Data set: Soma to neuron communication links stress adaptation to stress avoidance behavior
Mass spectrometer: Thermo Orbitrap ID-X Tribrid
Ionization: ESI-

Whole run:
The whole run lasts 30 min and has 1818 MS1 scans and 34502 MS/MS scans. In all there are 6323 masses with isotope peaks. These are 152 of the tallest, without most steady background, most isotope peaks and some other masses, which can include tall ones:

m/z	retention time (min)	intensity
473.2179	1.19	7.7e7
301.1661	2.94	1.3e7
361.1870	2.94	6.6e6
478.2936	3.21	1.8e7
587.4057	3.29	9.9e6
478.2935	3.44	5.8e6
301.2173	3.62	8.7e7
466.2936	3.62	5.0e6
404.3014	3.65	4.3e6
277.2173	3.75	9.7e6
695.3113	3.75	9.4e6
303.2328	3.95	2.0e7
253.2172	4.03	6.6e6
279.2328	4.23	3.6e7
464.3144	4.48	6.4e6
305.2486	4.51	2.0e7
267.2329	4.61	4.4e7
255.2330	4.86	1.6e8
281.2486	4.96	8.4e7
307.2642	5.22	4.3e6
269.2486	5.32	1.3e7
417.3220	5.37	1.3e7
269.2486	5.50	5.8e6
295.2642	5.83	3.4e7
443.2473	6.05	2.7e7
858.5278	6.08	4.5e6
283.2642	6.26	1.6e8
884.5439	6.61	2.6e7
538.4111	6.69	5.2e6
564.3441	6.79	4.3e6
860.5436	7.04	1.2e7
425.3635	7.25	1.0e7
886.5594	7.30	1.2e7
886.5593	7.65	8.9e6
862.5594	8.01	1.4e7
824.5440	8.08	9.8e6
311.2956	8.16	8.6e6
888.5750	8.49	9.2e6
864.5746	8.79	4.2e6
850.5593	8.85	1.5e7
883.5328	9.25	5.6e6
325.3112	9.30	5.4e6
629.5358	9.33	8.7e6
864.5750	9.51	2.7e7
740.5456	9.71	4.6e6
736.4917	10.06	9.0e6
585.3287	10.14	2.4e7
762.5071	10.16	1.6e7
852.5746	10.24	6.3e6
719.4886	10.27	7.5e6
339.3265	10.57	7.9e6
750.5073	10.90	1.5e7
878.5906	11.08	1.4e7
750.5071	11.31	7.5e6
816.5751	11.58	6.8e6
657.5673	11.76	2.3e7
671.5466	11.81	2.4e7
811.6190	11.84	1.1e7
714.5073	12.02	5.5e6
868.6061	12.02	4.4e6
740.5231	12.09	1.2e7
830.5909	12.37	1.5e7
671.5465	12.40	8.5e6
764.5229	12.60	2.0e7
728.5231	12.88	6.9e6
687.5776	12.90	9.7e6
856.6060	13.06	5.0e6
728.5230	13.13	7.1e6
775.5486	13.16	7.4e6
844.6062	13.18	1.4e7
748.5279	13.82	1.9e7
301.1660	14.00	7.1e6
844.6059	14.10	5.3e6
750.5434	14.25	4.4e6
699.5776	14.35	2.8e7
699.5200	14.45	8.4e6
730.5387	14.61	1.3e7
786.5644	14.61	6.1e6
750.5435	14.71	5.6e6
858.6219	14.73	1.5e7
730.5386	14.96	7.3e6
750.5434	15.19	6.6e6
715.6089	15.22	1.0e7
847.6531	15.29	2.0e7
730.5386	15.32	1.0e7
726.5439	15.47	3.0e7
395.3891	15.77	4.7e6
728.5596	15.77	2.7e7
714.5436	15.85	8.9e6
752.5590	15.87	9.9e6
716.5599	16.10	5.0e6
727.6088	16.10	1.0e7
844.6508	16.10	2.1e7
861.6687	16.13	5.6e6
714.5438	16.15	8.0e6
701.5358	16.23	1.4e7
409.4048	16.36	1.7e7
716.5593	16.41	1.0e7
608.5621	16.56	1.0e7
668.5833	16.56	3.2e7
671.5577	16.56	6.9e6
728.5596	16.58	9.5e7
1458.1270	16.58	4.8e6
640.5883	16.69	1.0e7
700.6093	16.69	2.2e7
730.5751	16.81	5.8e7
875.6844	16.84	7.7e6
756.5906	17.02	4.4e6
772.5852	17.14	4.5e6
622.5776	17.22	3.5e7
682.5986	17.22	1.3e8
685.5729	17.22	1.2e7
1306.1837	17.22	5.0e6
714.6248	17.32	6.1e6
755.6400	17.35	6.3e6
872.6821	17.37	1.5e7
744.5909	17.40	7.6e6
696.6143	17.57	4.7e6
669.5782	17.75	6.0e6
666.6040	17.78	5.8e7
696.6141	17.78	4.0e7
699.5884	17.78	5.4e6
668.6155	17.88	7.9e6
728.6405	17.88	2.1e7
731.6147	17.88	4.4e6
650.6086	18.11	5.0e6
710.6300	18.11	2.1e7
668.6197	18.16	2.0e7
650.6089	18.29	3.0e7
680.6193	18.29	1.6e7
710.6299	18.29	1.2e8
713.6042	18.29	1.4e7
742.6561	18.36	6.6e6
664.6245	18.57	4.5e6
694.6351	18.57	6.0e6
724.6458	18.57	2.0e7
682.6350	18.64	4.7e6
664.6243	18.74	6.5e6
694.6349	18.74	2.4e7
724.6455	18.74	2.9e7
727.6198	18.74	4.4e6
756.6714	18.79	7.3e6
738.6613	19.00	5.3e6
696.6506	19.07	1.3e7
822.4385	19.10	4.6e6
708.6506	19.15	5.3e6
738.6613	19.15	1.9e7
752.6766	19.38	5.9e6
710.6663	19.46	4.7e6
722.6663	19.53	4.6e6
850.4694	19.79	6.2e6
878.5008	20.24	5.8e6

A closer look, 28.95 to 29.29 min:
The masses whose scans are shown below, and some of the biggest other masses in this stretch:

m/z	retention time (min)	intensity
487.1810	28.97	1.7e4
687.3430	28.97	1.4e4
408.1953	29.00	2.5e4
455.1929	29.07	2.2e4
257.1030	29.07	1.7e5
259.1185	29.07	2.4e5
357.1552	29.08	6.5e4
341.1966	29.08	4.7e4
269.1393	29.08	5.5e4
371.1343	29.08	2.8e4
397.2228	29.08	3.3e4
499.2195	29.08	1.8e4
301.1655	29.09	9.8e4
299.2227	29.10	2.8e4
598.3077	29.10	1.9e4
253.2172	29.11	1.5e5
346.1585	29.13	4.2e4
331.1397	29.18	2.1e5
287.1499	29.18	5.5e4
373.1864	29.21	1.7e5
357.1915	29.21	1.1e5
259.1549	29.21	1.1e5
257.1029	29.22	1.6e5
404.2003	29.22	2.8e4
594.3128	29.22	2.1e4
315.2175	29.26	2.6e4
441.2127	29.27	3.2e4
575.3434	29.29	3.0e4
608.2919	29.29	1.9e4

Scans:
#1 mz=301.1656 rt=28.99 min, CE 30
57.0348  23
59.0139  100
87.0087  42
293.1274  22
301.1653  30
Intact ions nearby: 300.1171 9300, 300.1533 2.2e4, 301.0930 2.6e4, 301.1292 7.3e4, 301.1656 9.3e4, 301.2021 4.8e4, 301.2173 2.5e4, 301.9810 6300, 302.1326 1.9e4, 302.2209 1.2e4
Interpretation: The ion is C15H25O6-. Estimated probability 0.97.
Peak assignments: 57.0348 = C3H5O- | 59.0139 = C2H3O2- | 87.0087 = C3H3O3- | 301.1653 = precursor

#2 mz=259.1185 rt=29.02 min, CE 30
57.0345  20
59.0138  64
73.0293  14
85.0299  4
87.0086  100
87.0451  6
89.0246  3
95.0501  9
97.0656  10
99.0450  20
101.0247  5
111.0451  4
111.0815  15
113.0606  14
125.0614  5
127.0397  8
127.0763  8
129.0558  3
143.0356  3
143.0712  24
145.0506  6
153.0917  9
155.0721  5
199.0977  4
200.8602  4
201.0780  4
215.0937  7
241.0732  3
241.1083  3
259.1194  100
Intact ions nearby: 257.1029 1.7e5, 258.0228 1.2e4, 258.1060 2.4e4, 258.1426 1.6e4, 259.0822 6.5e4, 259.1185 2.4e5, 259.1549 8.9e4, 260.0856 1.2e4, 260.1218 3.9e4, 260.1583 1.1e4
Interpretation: The ion is C12H19O6-. Estimated probability 0.99.
Peak assignments: 57.0345 = C3H5O- | 59.0138 = C2H3O2- | 73.0293 = C3H5O2- | 87.0086 = C3H3O3- | 87.0451 = C4H7O2- | 95.0501 = C6H7O- | 97.0656 = C6H9O- | 99.0450 = C5H7O2- | 101.0247 = C4H5O3- | 111.0815 = C7H11O- | 113.0606 = C6H9O2- | 125.0614 = C7H9O2- | 127.0397 = C6H7O3- | 127.0763 = C7H11O2- | 143.0712 = C7H11O3- | 145.0506 = C6H9O4- | 153.0917 = C9H13O2- | 155.0721 = C8H11O3- | 199.0977 = C10H15O4- (C2H4O2 lost) | 259.1194 = precursor

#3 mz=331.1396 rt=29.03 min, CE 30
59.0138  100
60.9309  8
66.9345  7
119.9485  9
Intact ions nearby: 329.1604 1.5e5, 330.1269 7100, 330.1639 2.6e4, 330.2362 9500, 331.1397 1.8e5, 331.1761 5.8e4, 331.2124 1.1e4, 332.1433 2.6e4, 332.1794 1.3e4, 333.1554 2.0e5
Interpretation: The ion is C15H23O8-. Estimated probability 0.93.
Peak assignments: 59.0138 = C2H3O2-

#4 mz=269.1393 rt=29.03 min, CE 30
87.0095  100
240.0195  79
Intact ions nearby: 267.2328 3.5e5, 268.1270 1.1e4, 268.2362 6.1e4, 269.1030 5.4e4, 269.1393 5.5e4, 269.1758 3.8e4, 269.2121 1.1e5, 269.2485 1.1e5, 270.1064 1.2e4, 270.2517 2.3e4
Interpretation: The ion is C14H21O5-. Another ion of the same compound would help confirm this. Estimated probability 0.96.
Peak assignments: 87.0095 = C3H3O3-

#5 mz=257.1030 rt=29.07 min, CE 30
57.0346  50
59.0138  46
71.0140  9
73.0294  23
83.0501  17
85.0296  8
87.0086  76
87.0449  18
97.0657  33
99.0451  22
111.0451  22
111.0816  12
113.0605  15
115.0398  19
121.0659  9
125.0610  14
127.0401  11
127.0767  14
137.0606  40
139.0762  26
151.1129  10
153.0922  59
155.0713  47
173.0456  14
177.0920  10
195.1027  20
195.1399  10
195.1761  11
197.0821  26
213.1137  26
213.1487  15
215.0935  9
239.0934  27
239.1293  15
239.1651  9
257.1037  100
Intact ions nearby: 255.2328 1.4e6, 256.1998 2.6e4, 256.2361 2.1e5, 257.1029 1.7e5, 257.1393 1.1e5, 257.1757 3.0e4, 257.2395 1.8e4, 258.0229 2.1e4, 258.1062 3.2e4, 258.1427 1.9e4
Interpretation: The ion is C12H17O6-. Estimated probability 0.99.
Peak assignments: 57.0346 = C3H5O- | 59.0138 = C2H3O2- | 71.0140 = C3H3O2- | 73.0294 = C3H5O2- | 83.0501 = C5H7O- | 85.0296 = C4H5O2- | 87.0086 = C3H3O3- | 87.0449 = C4H7O2- | 97.0657 = C6H9O- | 99.0451 = C5H7O2- | 111.0451 = C6H7O2- | 111.0816 = C7H11O- | 113.0605 = C6H9O2- | 115.0398 = C5H7O3- | 121.0659 = C8H9O- | 125.0610 = C7H9O2- | 127.0401 = C6H7O3- | 127.0767 = C7H11O2- | 137.0606 = C8H9O2- | 139.0762 = C8H11O2- | 151.1129 = C10H15O- | 153.0922 = C9H13O2- | 155.0713 = C8H11O3- | 173.0456 = C7H9O5- (C5H8O lost) | 177.0920 = C11H13O2- (CH4O4 lost) | 195.1027 = C11H15O3- (CH2O3 lost) | 197.0821 = C10H13O4- (C2H4O2 lost) | 213.1137 = C11H17O4- (CO2 lost) | 215.0935 = C10H15O5- (C2H2O lost) | 239.0934 = C12H15O5- (H2O lost) | 257.1037 = precursor

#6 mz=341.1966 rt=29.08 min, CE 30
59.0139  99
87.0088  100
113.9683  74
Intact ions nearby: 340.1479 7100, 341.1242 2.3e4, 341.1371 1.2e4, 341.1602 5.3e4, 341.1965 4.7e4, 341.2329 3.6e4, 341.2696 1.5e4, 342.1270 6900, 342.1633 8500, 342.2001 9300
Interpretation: The ion is C18H29O6-. Estimated probability 0.97.
Peak assignments: 59.0139 = C2H3O2- | 87.0088 = C3H3O3-

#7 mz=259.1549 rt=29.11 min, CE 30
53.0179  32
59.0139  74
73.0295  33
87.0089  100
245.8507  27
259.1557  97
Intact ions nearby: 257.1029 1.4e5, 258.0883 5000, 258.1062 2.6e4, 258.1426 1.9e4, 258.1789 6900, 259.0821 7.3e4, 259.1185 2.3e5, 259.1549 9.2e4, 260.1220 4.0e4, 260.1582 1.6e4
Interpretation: The ion is C13H23O5-. Estimated probability 0.98.
Peak assignments: 59.0139 = C2H3O2- | 73.0295 = C3H5O2- | 87.0089 = C3H3O3- | 259.1557 = precursor

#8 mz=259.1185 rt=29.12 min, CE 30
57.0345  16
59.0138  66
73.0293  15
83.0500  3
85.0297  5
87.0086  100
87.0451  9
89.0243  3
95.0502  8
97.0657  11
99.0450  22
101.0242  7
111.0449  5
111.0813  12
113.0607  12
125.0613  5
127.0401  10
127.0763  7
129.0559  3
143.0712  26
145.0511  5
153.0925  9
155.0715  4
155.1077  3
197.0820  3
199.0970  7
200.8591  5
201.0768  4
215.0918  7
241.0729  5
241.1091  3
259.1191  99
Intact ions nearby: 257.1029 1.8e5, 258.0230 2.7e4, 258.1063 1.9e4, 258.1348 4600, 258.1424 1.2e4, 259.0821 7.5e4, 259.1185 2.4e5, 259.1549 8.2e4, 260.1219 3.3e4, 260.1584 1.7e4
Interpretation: The ion is C12H19O6-. Estimated probability 1.00.
Peak assignments: 57.0345 = C3H5O- | 59.0138 = C2H3O2- | 73.0293 = C3H5O2- | 85.0297 = C4H5O2- | 87.0086 = C3H3O3- | 87.0451 = C4H7O2- | 95.0502 = C6H7O- | 97.0657 = C6H9O- | 99.0450 = C5H7O2- | 101.0242 = C4H5O3- | 111.0449 = C6H7O2- | 111.0813 = C7H11O- | 113.0607 = C6H9O2- | 125.0613 = C7H9O2- | 127.0401 = C6H7O3- | 127.0763 = C7H11O2- | 143.0712 = C7H11O3- | 145.0511 = C6H9O4- | 153.0925 = C9H13O2- | 155.0715 = C8H11O3- | 199.0970 = C10H15O4- (C2H4O2 lost) | 215.0918 = C10H15O5- (C2H4O lost) | 259.1191 = precursor

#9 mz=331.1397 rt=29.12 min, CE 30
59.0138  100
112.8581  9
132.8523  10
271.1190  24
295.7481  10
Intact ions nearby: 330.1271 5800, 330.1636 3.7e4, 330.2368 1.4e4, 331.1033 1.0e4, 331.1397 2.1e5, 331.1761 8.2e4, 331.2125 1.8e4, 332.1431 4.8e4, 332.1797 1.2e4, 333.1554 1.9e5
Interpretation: The ion is C15H23O8-. Estimated probability 0.93.
Peak assignments: 59.0138 = C2H3O2- | 271.1190 = C13H19O6- (C2H4O2 lost)

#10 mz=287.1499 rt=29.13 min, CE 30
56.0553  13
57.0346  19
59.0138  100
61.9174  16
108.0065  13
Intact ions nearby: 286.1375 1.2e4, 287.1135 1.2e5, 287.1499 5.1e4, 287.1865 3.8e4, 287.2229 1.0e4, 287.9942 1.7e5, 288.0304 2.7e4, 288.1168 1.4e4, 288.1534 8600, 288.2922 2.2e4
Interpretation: The ion is C14H23O6-. Estimated probability 0.92.
Peak assignments: 57.0346 = C3H5O- | 59.0138 = C2H3O2-

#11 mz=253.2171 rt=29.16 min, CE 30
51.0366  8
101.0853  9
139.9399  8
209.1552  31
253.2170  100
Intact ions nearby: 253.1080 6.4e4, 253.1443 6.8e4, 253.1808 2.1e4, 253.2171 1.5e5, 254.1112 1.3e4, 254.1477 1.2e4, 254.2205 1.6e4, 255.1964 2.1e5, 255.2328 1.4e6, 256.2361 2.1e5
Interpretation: The ion is C16H29O2-. Estimated probability 0.97.
Peak assignments: 209.1552 = C13H21O2- (C3H8 lost) | 253.2170 = precursor

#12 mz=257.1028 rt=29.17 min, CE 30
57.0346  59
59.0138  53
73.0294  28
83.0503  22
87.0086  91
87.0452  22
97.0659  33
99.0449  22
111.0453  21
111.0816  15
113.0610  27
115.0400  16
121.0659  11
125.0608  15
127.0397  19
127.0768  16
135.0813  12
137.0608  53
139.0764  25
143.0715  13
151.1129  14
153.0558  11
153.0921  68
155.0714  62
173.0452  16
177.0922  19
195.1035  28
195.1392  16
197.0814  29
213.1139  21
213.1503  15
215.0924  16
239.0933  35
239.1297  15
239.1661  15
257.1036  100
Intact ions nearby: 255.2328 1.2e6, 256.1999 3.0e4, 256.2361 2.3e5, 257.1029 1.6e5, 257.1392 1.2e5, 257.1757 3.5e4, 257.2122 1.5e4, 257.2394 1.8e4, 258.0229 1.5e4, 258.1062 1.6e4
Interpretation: The ion is C12H17O6-. Estimated probability 0.99.
Peak assignments: 57.0346 = C3H5O- | 59.0138 = C2H3O2- | 73.0294 = C3H5O2- | 83.0503 = C5H7O- | 87.0086 = C3H3O3- | 87.0452 = C4H7O2- | 97.0659 = C6H9O- | 99.0449 = C5H7O2- | 111.0453 = C6H7O2- | 111.0816 = C7H11O- | 113.0610 = C6H9O2- | 115.0400 = C5H7O3- | 121.0659 = C8H9O- | 125.0608 = C7H9O2- | 127.0397 = C6H7O3- | 127.0768 = C7H11O2- | 135.0813 = C9H11O- | 137.0608 = C8H9O2- | 139.0764 = C8H11O2- | 143.0715 = C7H11O3- | 151.1129 = C10H15O- | 153.0558 = C8H9O3- | 153.0921 = C9H13O2- | 155.0714 = C8H11O3- | 173.0452 = C7H9O5- (C5H8O lost) | 177.0922 = C11H13O2- (CH4O4 lost) | 195.1035 = C11H15O3- (CH2O3 lost) | 197.0814 = C10H13O4- (C2H4O2 lost) | 213.1139 = C11H17O4- (CO2 lost) | 215.0924 = C10H15O5- (C2H2O lost) | 239.0933 = C12H15O5- (H2O lost) | 257.1036 = precursor

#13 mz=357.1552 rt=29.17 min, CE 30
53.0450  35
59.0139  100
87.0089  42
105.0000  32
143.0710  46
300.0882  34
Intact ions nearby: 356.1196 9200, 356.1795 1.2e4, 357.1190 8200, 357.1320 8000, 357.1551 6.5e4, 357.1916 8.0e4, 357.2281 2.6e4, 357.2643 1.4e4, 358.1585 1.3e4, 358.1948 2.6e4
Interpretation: The ion is C17H25O8-. Estimated probability 0.96.
Peak assignments: 59.0139 = C2H3O2- | 87.0089 = C3H3O3- | 143.0710 = C7H11O3-

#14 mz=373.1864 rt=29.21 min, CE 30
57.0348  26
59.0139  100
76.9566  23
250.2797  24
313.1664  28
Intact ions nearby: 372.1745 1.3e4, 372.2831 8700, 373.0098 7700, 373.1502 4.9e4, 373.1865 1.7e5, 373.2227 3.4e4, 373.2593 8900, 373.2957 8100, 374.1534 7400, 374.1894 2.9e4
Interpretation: The ion is C18H29O8-. Estimated probability 0.99.
Peak assignments: 57.0348 = C3H5O- | 59.0139 = C2H3O2- | 313.1664 = C16H25O6- (C2H4O2 lost)

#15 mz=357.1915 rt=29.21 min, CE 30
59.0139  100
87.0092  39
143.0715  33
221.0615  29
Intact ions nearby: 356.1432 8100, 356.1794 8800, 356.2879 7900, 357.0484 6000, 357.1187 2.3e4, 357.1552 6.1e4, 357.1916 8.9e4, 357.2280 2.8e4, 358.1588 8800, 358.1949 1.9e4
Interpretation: The ion is C18H29O7-. Estimated probability 0.97.
Peak assignments: 59.0139 = C2H3O2- | 87.0092 = C3H3O3- | 143.0715 = C7H11O3-

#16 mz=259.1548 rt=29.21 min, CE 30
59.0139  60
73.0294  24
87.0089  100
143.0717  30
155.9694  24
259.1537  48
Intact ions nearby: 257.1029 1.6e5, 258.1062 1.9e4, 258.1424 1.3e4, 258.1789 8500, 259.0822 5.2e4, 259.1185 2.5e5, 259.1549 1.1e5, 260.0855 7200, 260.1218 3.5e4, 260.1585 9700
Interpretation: The ion is C13H23O5-. Estimated probability 1.00.
Peak assignments: 59.0139 = C2H3O2- | 73.0294 = C3H5O2- | 87.0089 = C3H3O3- | 143.0717 = C7H11O3- | 259.1537 = precursor

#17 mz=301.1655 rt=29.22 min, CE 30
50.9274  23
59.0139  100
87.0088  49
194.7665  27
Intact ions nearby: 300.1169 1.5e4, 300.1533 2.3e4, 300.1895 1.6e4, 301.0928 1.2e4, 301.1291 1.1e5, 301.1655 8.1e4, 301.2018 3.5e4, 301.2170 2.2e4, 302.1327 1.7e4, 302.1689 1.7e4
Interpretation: The ion is C15H25O6-. Estimated probability 0.98.
Peak assignments: 59.0139 = C2H3O2- | 87.0088 = C3H3O3-

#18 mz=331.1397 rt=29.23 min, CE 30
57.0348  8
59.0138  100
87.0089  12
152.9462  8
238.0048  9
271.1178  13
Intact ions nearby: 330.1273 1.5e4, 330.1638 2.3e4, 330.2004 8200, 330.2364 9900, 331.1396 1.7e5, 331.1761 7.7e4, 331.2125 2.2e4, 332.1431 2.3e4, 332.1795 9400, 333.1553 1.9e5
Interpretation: The ion is C15H23O8-. Estimated probability 0.99.
Peak assignments: 57.0348 = C3H5O- | 59.0138 = C2H3O2- | 87.0089 = C3H3O3- | 271.1178 = C13H19O6- (C2H4O2 lost)

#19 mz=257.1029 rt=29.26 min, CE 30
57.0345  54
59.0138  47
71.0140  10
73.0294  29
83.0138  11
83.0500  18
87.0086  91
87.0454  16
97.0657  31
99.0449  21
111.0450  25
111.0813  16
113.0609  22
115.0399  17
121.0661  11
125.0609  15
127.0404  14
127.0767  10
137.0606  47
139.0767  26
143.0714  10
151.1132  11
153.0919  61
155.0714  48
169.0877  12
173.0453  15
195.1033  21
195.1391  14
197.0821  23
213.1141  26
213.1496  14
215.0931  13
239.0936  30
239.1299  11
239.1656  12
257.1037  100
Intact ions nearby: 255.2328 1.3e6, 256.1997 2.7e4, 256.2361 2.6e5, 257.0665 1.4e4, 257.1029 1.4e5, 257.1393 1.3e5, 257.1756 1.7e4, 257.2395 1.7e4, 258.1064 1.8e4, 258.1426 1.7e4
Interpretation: The ion is C12H17O6-. Estimated probability 0.99.
Peak assignments: 57.0345 = C3H5O- | 59.0138 = C2H3O2- | 71.0140 = C3H3O2- | 73.0294 = C3H5O2- | 83.0138 = C4H3O2- | 83.0500 = C5H7O- | 87.0086 = C3H3O3- | 87.0454 = C4H7O2- | 97.0657 = C6H9O- | 99.0449 = C5H7O2- | 111.0450 = C6H7O2- | 111.0813 = C7H11O- | 113.0609 = C6H9O2- | 115.0399 = C5H7O3- | 121.0661 = C8H9O- | 125.0609 = C7H9O2- | 127.0404 = C6H7O3- | 127.0767 = C7H11O2- | 137.0606 = C8H9O2- | 139.0767 = C8H11O2- | 143.0714 = C7H11O3- | 151.1132 = C10H15O- | 153.0919 = C9H13O2- | 155.0714 = C8H11O3- | 169.0877 = C9H13O3- (C3H4O3 lost) | 173.0453 = C7H9O5- (C5H8O lost) | 195.1033 = C11H15O3- (CH2O3 lost) | 197.0821 = C10H13O4- (C2H4O2 lost) | 213.1141 = C11H17O4- (CO2 lost) | 215.0931 = C10H15O5- (C2H2O lost) | 257.1037 = precursor

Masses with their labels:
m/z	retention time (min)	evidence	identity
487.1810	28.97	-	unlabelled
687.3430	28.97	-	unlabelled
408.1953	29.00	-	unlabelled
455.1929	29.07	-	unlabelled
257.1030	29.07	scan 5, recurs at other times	C12H17O6- (perhaps background, or a peak's tail)
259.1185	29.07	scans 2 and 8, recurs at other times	C12H19O6- (perhaps background, or a peak's tail)
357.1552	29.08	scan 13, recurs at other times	C17H25O8- (perhaps background, or a peak's tail)
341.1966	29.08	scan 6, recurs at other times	C18H29O6- (perhaps background, or a peak's tail)
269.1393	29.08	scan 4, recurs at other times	probably C14H21O5- (perhaps background, or a peak's tail)
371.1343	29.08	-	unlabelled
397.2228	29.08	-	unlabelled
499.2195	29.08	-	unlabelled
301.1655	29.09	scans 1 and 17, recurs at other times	C15H25O6- (perhaps background, or a peak's tail)
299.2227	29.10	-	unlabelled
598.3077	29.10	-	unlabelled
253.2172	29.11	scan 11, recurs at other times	C16H29O2- (perhaps background, or a peak's tail)
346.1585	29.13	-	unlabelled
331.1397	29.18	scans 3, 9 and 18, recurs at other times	C15H23O8- (perhaps background, or a peak's tail)
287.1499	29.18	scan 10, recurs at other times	C14H23O6- (perhaps background, or a peak's tail)
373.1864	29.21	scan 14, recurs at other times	C18H29O8- (perhaps background, or a peak's tail)
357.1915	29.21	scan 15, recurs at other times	C18H29O7- (perhaps background, or a peak's tail)
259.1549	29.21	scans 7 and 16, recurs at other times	C13H23O5- (perhaps background, or a peak's tail)
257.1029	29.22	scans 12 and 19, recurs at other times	C12H17O6- (perhaps background, or a peak's tail)
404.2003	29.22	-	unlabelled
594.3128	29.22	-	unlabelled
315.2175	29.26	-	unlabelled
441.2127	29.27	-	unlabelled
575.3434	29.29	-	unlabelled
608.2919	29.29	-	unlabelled